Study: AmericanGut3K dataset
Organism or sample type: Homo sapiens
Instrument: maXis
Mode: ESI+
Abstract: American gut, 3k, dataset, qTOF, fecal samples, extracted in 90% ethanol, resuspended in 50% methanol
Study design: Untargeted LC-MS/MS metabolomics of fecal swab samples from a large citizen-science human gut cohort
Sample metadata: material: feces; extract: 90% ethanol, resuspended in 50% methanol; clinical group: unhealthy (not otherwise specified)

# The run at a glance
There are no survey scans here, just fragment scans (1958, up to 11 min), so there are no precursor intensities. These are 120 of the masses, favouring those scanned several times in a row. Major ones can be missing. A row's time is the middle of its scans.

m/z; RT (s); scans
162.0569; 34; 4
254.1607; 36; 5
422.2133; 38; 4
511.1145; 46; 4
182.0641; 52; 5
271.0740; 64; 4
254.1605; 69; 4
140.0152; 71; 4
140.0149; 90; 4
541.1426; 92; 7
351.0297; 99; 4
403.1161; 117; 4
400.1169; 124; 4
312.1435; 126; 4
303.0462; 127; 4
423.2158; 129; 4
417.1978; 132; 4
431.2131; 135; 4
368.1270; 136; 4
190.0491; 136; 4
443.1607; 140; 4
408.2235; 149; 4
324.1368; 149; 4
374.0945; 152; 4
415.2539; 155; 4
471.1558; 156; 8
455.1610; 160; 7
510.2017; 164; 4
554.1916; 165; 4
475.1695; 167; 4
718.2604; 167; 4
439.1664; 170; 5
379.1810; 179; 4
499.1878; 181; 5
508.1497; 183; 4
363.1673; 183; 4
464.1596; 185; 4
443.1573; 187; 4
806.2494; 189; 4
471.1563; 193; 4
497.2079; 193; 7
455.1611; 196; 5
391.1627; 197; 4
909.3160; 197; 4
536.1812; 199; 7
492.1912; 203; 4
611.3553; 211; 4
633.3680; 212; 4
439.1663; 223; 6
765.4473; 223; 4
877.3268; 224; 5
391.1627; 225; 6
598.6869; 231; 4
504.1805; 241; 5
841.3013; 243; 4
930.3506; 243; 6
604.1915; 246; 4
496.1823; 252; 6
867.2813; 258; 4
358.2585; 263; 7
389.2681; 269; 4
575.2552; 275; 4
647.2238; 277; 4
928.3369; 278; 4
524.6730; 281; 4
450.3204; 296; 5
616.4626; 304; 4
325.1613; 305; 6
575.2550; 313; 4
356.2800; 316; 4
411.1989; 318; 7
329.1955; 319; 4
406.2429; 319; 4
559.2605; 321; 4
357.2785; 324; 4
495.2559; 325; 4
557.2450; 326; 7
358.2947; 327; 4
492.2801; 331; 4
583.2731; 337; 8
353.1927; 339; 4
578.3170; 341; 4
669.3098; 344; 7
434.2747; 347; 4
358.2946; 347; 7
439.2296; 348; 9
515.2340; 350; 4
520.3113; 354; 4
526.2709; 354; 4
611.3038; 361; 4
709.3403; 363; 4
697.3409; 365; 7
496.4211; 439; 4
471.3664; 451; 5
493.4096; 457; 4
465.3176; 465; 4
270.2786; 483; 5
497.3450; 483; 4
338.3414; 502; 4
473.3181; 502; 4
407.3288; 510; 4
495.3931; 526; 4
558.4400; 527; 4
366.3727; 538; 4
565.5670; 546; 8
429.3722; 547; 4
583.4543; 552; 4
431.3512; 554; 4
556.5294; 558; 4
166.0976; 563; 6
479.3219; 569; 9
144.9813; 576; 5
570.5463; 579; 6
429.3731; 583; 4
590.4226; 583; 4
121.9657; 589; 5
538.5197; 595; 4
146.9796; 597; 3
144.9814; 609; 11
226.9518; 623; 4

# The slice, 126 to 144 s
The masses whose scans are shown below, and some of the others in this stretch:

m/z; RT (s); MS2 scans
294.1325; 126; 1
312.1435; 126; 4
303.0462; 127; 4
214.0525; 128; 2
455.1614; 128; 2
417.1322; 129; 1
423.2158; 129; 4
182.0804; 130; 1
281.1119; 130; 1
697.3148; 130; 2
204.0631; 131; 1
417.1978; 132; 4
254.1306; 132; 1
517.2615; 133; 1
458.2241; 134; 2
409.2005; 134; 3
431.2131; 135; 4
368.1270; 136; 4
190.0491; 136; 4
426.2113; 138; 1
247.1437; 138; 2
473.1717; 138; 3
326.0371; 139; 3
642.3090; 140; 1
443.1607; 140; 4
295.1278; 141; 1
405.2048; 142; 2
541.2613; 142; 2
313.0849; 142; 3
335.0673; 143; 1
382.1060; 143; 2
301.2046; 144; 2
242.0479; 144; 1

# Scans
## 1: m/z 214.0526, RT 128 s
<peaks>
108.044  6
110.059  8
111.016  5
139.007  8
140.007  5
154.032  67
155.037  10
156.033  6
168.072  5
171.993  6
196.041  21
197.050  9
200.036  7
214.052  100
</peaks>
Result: Mass differences fit H2O to 196.041, C2H4O2 to 154.032. Ion formula probably C9H12NO3S+. Confidence 0.60.

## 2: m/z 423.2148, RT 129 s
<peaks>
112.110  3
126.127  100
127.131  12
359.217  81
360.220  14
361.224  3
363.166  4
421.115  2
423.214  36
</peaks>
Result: Tentatively Lincomycin sulfoxide, CCCC1CC(C(=O)NC(C(C)O)C2OC([S+](C)[O-])C(O)C(O)C2O)N(C)C1 (C18H34N2O7S, [M+H]+). Confidence 0.51. Class: Carboxylic acids and derivatives.
Possible structures for C18H34N2O7S [M+H]+ (probability): Lincomycin sulfoxide, CCCC1CC(C(=O)NC(C(C)O)C2OC([S+](C)[O-])C(O)C(O)C2O)N(C)C1: 0.51; CCCC1CC(NC(=O)C(C(C)O)C2OC([S+](C)[O-])C(O)C(O)C2O)N(C)C1: 0.04; none of these: 0.45

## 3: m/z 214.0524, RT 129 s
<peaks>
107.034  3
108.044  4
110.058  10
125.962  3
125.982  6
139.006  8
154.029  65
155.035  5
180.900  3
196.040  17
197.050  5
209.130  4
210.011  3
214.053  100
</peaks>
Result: Ion formula probably C9H12NO3S+. The call may need more than this one scan.

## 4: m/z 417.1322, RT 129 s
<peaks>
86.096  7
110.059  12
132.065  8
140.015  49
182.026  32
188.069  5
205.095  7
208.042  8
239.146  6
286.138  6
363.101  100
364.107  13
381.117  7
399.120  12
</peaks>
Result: Mass differences fit H2O to 399.120, 3 H2O to 363.101. Fragments with one fitting formula: 132.065 C5H10NO3+, 86.096 C5H12N+. Formula candidates: C17H25N2O8S+, score 0.44.

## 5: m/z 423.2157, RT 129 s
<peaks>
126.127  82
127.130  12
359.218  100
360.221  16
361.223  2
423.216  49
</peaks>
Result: Tentatively Lincomycin sulfoxide, CCCC1CC(C(=O)NC(C(C)O)C2OC([S+](C)[O-])C(O)C(O)C2O)N(C)C1 (C18H34N2O7S, [M+H]+). Confidence 0.51.
Possible structures for C18H34N2O7S [M+H]+ (probability): Lincomycin sulfoxide, CCCC1CC(C(=O)NC(C(C)O)C2OC([S+](C)[O-])C(O)C(O)C2O)N(C)C1: 0.51; CCCC1CC(NC(=O)C(C(C)O)C2OC([S+](C)[O-])C(O)C(O)C2O)N(C)C1: 0.04; none of these: 0.45

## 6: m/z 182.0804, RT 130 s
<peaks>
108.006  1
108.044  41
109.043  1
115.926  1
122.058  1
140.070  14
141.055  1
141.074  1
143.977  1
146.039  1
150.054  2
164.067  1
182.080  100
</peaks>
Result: Mass differences fit C2H2O to 140.070. Tentatively N-(4-hydroxy-3-methoxyphenyl)acetamide, COc1cc(NC(C)=O)ccc1O (C9H11NO3, [M+H]+). Confidence 0.52.
Possible structures for C9H11NO3 [M+H]+ (probability): N-(4-hydroxy-3-methoxyphenyl)acetamide, COc1cc(NC(C)=O)ccc1O: 0.52; N-(3-hydroxy-4-methoxyphenyl)acetamide, COc1ccc(NC(C)=O)cc1O: 0.09; none of these: 0.39

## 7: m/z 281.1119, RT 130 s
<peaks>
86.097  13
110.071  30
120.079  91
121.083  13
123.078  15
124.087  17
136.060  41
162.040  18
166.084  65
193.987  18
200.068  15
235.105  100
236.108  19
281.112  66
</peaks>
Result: Mass differences fit CH2O2 to 235.105. The ion is C13H17N2O5+. This scan alone may not settle the call.

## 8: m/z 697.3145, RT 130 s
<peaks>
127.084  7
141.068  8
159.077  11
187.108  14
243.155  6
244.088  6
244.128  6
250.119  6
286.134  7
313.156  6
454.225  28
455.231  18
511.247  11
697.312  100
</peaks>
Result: Ion C29H45N8O12+, likely [M+H]+ of C29H44N8O12; structure open. This scan alone may not settle the call. Confidence 0.75.

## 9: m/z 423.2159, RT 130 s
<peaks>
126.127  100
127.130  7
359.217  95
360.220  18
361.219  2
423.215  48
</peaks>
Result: Tentatively Lincomycin sulfoxide, CCCC1CC(C(=O)NC(C(C)O)C2OC([S+](C)[O-])C(O)C(O)C2O)N(C)C1 (C18H34N2O7S, [M+H]+). Confidence 0.51. Class: Carboxylic acids and derivatives.
Possible structures for C18H34N2O7S [M+H]+ (probability): Lincomycin sulfoxide, CCCC1CC(C(=O)NC(C(C)O)C2OC([S+](C)[O-])C(O)C(O)C2O)N(C)C1: 0.51; CCCC1CC(NC(=O)C(C(C)O)C2OC([S+](C)[O-])C(O)C(O)C2O)N(C)C1: 0.04; none of these: 0.45

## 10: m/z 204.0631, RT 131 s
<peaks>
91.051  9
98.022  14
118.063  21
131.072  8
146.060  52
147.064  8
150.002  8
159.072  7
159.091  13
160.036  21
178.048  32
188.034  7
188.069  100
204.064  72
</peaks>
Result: Appears at about the same time as scan 6, and together they fit one molecule, C9H11NO3, as [M+H]+ there and [M+Na]+ here. Going by this scan only: Mass differences fit C3H2O3 to 118.063. Formula candidates: C9H11NNaO3+, score 0.11.

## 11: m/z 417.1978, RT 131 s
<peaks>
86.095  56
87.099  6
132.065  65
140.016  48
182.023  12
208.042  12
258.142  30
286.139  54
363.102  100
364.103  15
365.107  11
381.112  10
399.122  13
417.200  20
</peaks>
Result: The ion is C17H29N4O8+. This scan alone may not settle the call.

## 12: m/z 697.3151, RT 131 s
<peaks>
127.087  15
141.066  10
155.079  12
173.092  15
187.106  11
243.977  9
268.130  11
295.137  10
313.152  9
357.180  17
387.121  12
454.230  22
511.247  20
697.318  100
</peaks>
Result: Ion C29H45N8O12+, likely [M+H]+ of C29H44N8O12; structure open. This scan alone may not settle the call. Confidence 0.75.

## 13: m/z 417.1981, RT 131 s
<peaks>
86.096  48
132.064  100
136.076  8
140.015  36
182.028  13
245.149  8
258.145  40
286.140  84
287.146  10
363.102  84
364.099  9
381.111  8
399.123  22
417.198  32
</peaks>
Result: Ion C17H29N4O8+, likely [M+H]+ of C17H28N4O8; structure open. Confidence 0.94.
Possible structures for C17H28N4O8 [M+H]+ (probability): CCC(C)C(NC(=O)C(CC(=O)O)NC(=O)CN)C(=O)N1CC(O)CC1C(=O)O (in silico): 0.10; CC(C)CC(NC(=O)C(CC(=O)O)NC(=O)CN)C(=O)N1CC(O)CC1C(=O)O (in silico): 0.03; none of these: 0.87

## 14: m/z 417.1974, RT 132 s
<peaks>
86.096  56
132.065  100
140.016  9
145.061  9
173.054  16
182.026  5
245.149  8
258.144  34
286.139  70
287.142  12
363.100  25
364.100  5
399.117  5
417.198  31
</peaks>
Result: Ion C17H29N4O8+, likely [M+H]+ of C17H28N4O8; structure open. Confidence 0.97. Class: Carboxylic acids and derivatives.
Possible structures for C17H28N4O8 [M+H]+ (probability): CCC(C)C(NC(=O)C(CC(=O)O)NC(=O)CN)C(=O)N1CC(O)CC1C(=O)O (in silico): 0.07; CC(C)CC(NC(=O)CNC(=O)C(N)CC(=O)O)C(=O)N1CC(O)CC1C(=O)O (in silico): 0.07; CCC(C)C(NC(=O)CNC(=O)C(N)CC(=O)O)C(=O)N1CC(O)CC1C(=O)O (in silico): 0.04; none of these: 0.82

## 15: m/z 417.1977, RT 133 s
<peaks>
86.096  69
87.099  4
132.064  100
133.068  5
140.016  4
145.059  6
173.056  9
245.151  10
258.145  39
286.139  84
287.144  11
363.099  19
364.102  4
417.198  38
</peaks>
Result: Ion C17H29N4O8+, likely [M+H]+ of C17H28N4O8; structure open. Confidence 0.98.
Possible structures for C17H28N4O8 [M+H]+ (probability): CCC(C)C(NC(=O)C(CC(=O)O)NC(=O)CN)C(=O)N1CC(O)CC1C(=O)O (in silico): 0.07; CC(C)CC(NC(=O)CNC(=O)C(N)CC(=O)O)C(=O)N1CC(O)CC1C(=O)O (in silico): 0.07; CCC(C)C(NC(=O)CNC(=O)C(N)CC(=O)O)C(=O)N1CC(O)CC1C(=O)O (in silico): 0.04; none of these: 0.82

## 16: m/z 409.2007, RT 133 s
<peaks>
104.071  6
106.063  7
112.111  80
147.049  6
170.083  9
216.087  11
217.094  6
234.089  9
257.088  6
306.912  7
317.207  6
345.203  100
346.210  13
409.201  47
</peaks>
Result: Fragments with one fitting formula: 112.111 C7H14N+, 104.071 C4H10NO2+.

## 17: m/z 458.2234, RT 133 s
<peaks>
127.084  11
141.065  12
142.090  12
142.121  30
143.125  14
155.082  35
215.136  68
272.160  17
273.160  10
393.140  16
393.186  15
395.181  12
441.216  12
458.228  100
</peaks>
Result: Fragments with one fitting formula: 141.065 C6H9N2O2+.

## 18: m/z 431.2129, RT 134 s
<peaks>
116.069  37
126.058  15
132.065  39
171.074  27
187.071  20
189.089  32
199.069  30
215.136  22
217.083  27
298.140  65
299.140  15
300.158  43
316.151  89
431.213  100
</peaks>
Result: Ion C18H31N4O8+, likely [M+H]+ of C18H30N4O8; structure open. Confidence 0.97.

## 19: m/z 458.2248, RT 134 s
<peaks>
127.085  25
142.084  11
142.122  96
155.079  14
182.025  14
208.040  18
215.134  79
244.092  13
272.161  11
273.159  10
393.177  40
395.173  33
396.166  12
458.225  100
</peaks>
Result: Ion formula probably C19H32N5O8+. This scan alone may not settle the call. Confidence 0.80.

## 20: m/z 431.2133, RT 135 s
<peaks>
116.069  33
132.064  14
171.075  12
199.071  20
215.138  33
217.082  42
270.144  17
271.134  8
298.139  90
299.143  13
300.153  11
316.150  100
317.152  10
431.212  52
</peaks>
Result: Ion C18H31N4O8+, likely [M+H]+ of C18H30N4O8; structure open. Confidence 0.98.

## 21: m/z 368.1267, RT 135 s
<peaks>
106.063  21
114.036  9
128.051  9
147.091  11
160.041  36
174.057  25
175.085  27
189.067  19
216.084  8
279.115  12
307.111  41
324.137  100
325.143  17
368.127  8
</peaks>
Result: Mass differences fit CO2 to 324.137. [M+H]+ of C16H21N3O5S; a weak lead is CC1(C)SC(C(NC(=O)C(N)c2ccccc2)C(=O)O)NC1C(=O)O or something close to it. Confidence 0.51. Class: Carboxylic acids and derivatives.

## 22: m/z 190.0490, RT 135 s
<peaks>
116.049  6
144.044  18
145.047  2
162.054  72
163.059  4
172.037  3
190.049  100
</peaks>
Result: Mass differences fit CO to 162.054, CH2O2 to 144.044. Likely Kynurenic acid, O=C(O)c1cc(=O)c2ccccc2[nH]1 (C10H7NO3, [M+H]+). Confidence 0.79.
Possible structures for C10H7NO3 [M+H]+ (probability): Kynurenic acid, O=C(O)c1cc(=O)c2ccccc2[nH]1: 0.79; 8-hydroxy-2-quinolinecarboxylic acid, O=C(O)c1ccc2cccc(O)c2n1: 0.05; none of these: 0.16

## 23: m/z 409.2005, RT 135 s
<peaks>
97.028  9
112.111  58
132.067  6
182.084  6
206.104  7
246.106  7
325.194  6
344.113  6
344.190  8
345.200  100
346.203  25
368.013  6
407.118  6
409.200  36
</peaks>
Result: Fragments with one fitting formula: 112.111 C7H14N+.

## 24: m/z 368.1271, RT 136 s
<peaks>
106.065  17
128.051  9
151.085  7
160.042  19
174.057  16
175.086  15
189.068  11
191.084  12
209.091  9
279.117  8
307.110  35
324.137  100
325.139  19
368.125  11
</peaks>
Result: Mass differences fit CO2 to 324.137. [M+H]+ of C16H21N3O5S; a weak lead is CC1(C)SC(C(NC(=O)C(N)c2ccccc2)C(=O)O)NC1C(=O)O or something close to it. Confidence 0.51. Class: Carboxylic acids and derivatives.

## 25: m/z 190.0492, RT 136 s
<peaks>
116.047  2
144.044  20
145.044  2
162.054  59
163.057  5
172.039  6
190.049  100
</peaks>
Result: Mass differences fit CO to 162.054, CH2O2 to 144.044. Likely Kynurenic acid, O=C(O)c1cc(=O)c2ccccc2[nH]1 (C10H7NO3, [M+H]+). Confidence 0.79.
Possible structures for C10H7NO3 [M+H]+ (probability): Kynurenic acid, O=C(O)c1cc(=O)c2ccccc2[nH]1: 0.79; 8-hydroxy-2-quinolinecarboxylic acid, O=C(O)c1ccc2cccc(O)c2n1: 0.05; none of these: 0.16

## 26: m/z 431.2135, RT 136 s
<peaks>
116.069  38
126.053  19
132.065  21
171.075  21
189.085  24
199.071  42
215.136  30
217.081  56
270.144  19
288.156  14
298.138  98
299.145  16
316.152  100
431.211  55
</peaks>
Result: Ion C18H31N4O8+, likely [M+H]+ of C18H30N4O8; structure open. Confidence 0.97.

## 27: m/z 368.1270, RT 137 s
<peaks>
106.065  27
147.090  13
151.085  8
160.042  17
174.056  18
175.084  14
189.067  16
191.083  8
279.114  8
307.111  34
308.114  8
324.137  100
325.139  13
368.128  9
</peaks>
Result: Mass differences fit CO2 to 324.137. [M+H]+ of C16H21N3O5S; a weak lead is CC1(C)SC(C(NC(=O)C(N)c2ccccc2)C(=O)O)NC1C(=O)O or something close to it. Confidence 0.51.

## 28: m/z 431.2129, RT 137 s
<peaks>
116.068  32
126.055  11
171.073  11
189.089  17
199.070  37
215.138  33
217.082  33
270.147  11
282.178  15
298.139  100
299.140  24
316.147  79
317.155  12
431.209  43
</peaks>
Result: Ion C18H31N4O8+, likely [M+H]+ of C18H30N4O8; structure open. Confidence 0.97. Class: Carboxylic acids and derivatives.

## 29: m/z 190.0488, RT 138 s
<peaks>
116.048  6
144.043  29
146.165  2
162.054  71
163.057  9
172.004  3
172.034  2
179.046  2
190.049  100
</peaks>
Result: Mass differences fit CO to 162.054, CH2O2 to 144.043. Tentatively Kynurenic acid, O=C(O)c1cc(=O)c2ccccc2[nH]1 (C10H7NO3, [M+H]+). This scan alone may not settle the call. Confidence 0.51.
Possible structures for C10H7NO3 [M+H]+ (probability): Kynurenic acid, O=C(O)c1cc(=O)c2ccccc2[nH]1: 0.51; 8-hydroxy-2-quinolinecarboxylic acid, O=C(O)c1ccc2cccc(O)c2n1: 0.09; none of these: 0.40

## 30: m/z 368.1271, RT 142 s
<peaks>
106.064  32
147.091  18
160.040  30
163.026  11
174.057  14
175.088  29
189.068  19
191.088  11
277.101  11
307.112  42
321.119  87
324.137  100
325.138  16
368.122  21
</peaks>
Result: Mass differences fit CO2 to 324.137. Ion C16H22N3O5S+, likely [M+H]+ of C16H21N3O5S; structure open. Confidence 0.88. Class: Carboxylic acids and derivatives. This scan alone may not settle the call.
Possible structures for C16H21N3O5S [M+H]+ (probability): CC1(C)SC(C(NC(=O)C(N)c2ccccc2)C(=O)O)NC1C(=O)O: 0.41; none of these: 0.59

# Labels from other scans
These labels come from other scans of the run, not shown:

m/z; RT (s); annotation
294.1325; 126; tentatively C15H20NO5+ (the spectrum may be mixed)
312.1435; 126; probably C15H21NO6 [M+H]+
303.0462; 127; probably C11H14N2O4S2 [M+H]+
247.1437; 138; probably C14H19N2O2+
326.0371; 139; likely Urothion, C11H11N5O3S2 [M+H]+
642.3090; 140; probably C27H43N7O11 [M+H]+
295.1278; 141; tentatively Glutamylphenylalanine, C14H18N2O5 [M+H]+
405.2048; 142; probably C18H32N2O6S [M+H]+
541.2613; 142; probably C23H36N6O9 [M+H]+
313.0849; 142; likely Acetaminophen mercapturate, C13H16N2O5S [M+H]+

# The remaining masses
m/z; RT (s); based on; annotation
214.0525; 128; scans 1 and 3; tentatively C9H12NO3S+
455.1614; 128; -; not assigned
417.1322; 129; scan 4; not assigned
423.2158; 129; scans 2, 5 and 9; tentatively Lincomycin sulfoxide, C18H34N2O7S [M+H]+
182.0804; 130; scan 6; tentatively N-(4-hydroxy-3-methoxyphenyl)acetamide, C9H11NO3 [M+H]+
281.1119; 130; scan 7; probably C13H17N2O5+
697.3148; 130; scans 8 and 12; probably C29H44N8O12 [M+H]+
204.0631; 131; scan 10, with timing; probably [M+Na]+ of the molecule that gives 182.0804 (tentatively N-(4-hydroxy-3-methoxyphenyl)acetamide)
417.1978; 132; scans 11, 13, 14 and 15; probably C17H28N4O8 [M+H]+
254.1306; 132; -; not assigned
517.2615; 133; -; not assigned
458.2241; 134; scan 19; tentatively C19H32N5O8+
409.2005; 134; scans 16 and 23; not assigned
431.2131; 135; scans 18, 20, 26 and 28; probably C18H30N4O8 [M+H]+
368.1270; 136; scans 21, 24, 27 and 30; tentatively CC1(C)SC(C(NC(=O)C(N)c2ccccc2)C(=O)O)NC1C(=O)O or an isomer, C16H21N3O5S [M+H]+
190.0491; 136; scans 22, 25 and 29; likely Kynurenic acid, C10H7NO3 [M+H]+
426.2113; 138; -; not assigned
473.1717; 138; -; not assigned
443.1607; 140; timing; probably [M+K]+ of the molecule that gives 405.2048 (C18H32N2O6S)
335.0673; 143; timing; probably [M+Na]+ of the molecule that gives 313.0849 (likely Acetaminophen mercapturate)
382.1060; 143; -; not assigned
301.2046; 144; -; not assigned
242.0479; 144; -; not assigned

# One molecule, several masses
- At 130 s, 2 masses probably come from one molecule, tentatively N-(4-hydroxy-3-methoxyphenyl)acetamide (C9H11NO3): 182.0804 [M+H]+ and 204.0631 [M+Na]+.
- At 142 s, 2 masses probably come from one molecule, C18H32N2O6S: 405.2048 [M+H]+ and 443.1607 [M+K]+.
- At 142 s, 2 masses probably come from one molecule, likely Acetaminophen mercapturate (C13H16N2O5S): 313.0849 [M+H]+ and 335.0673 [M+Na]+.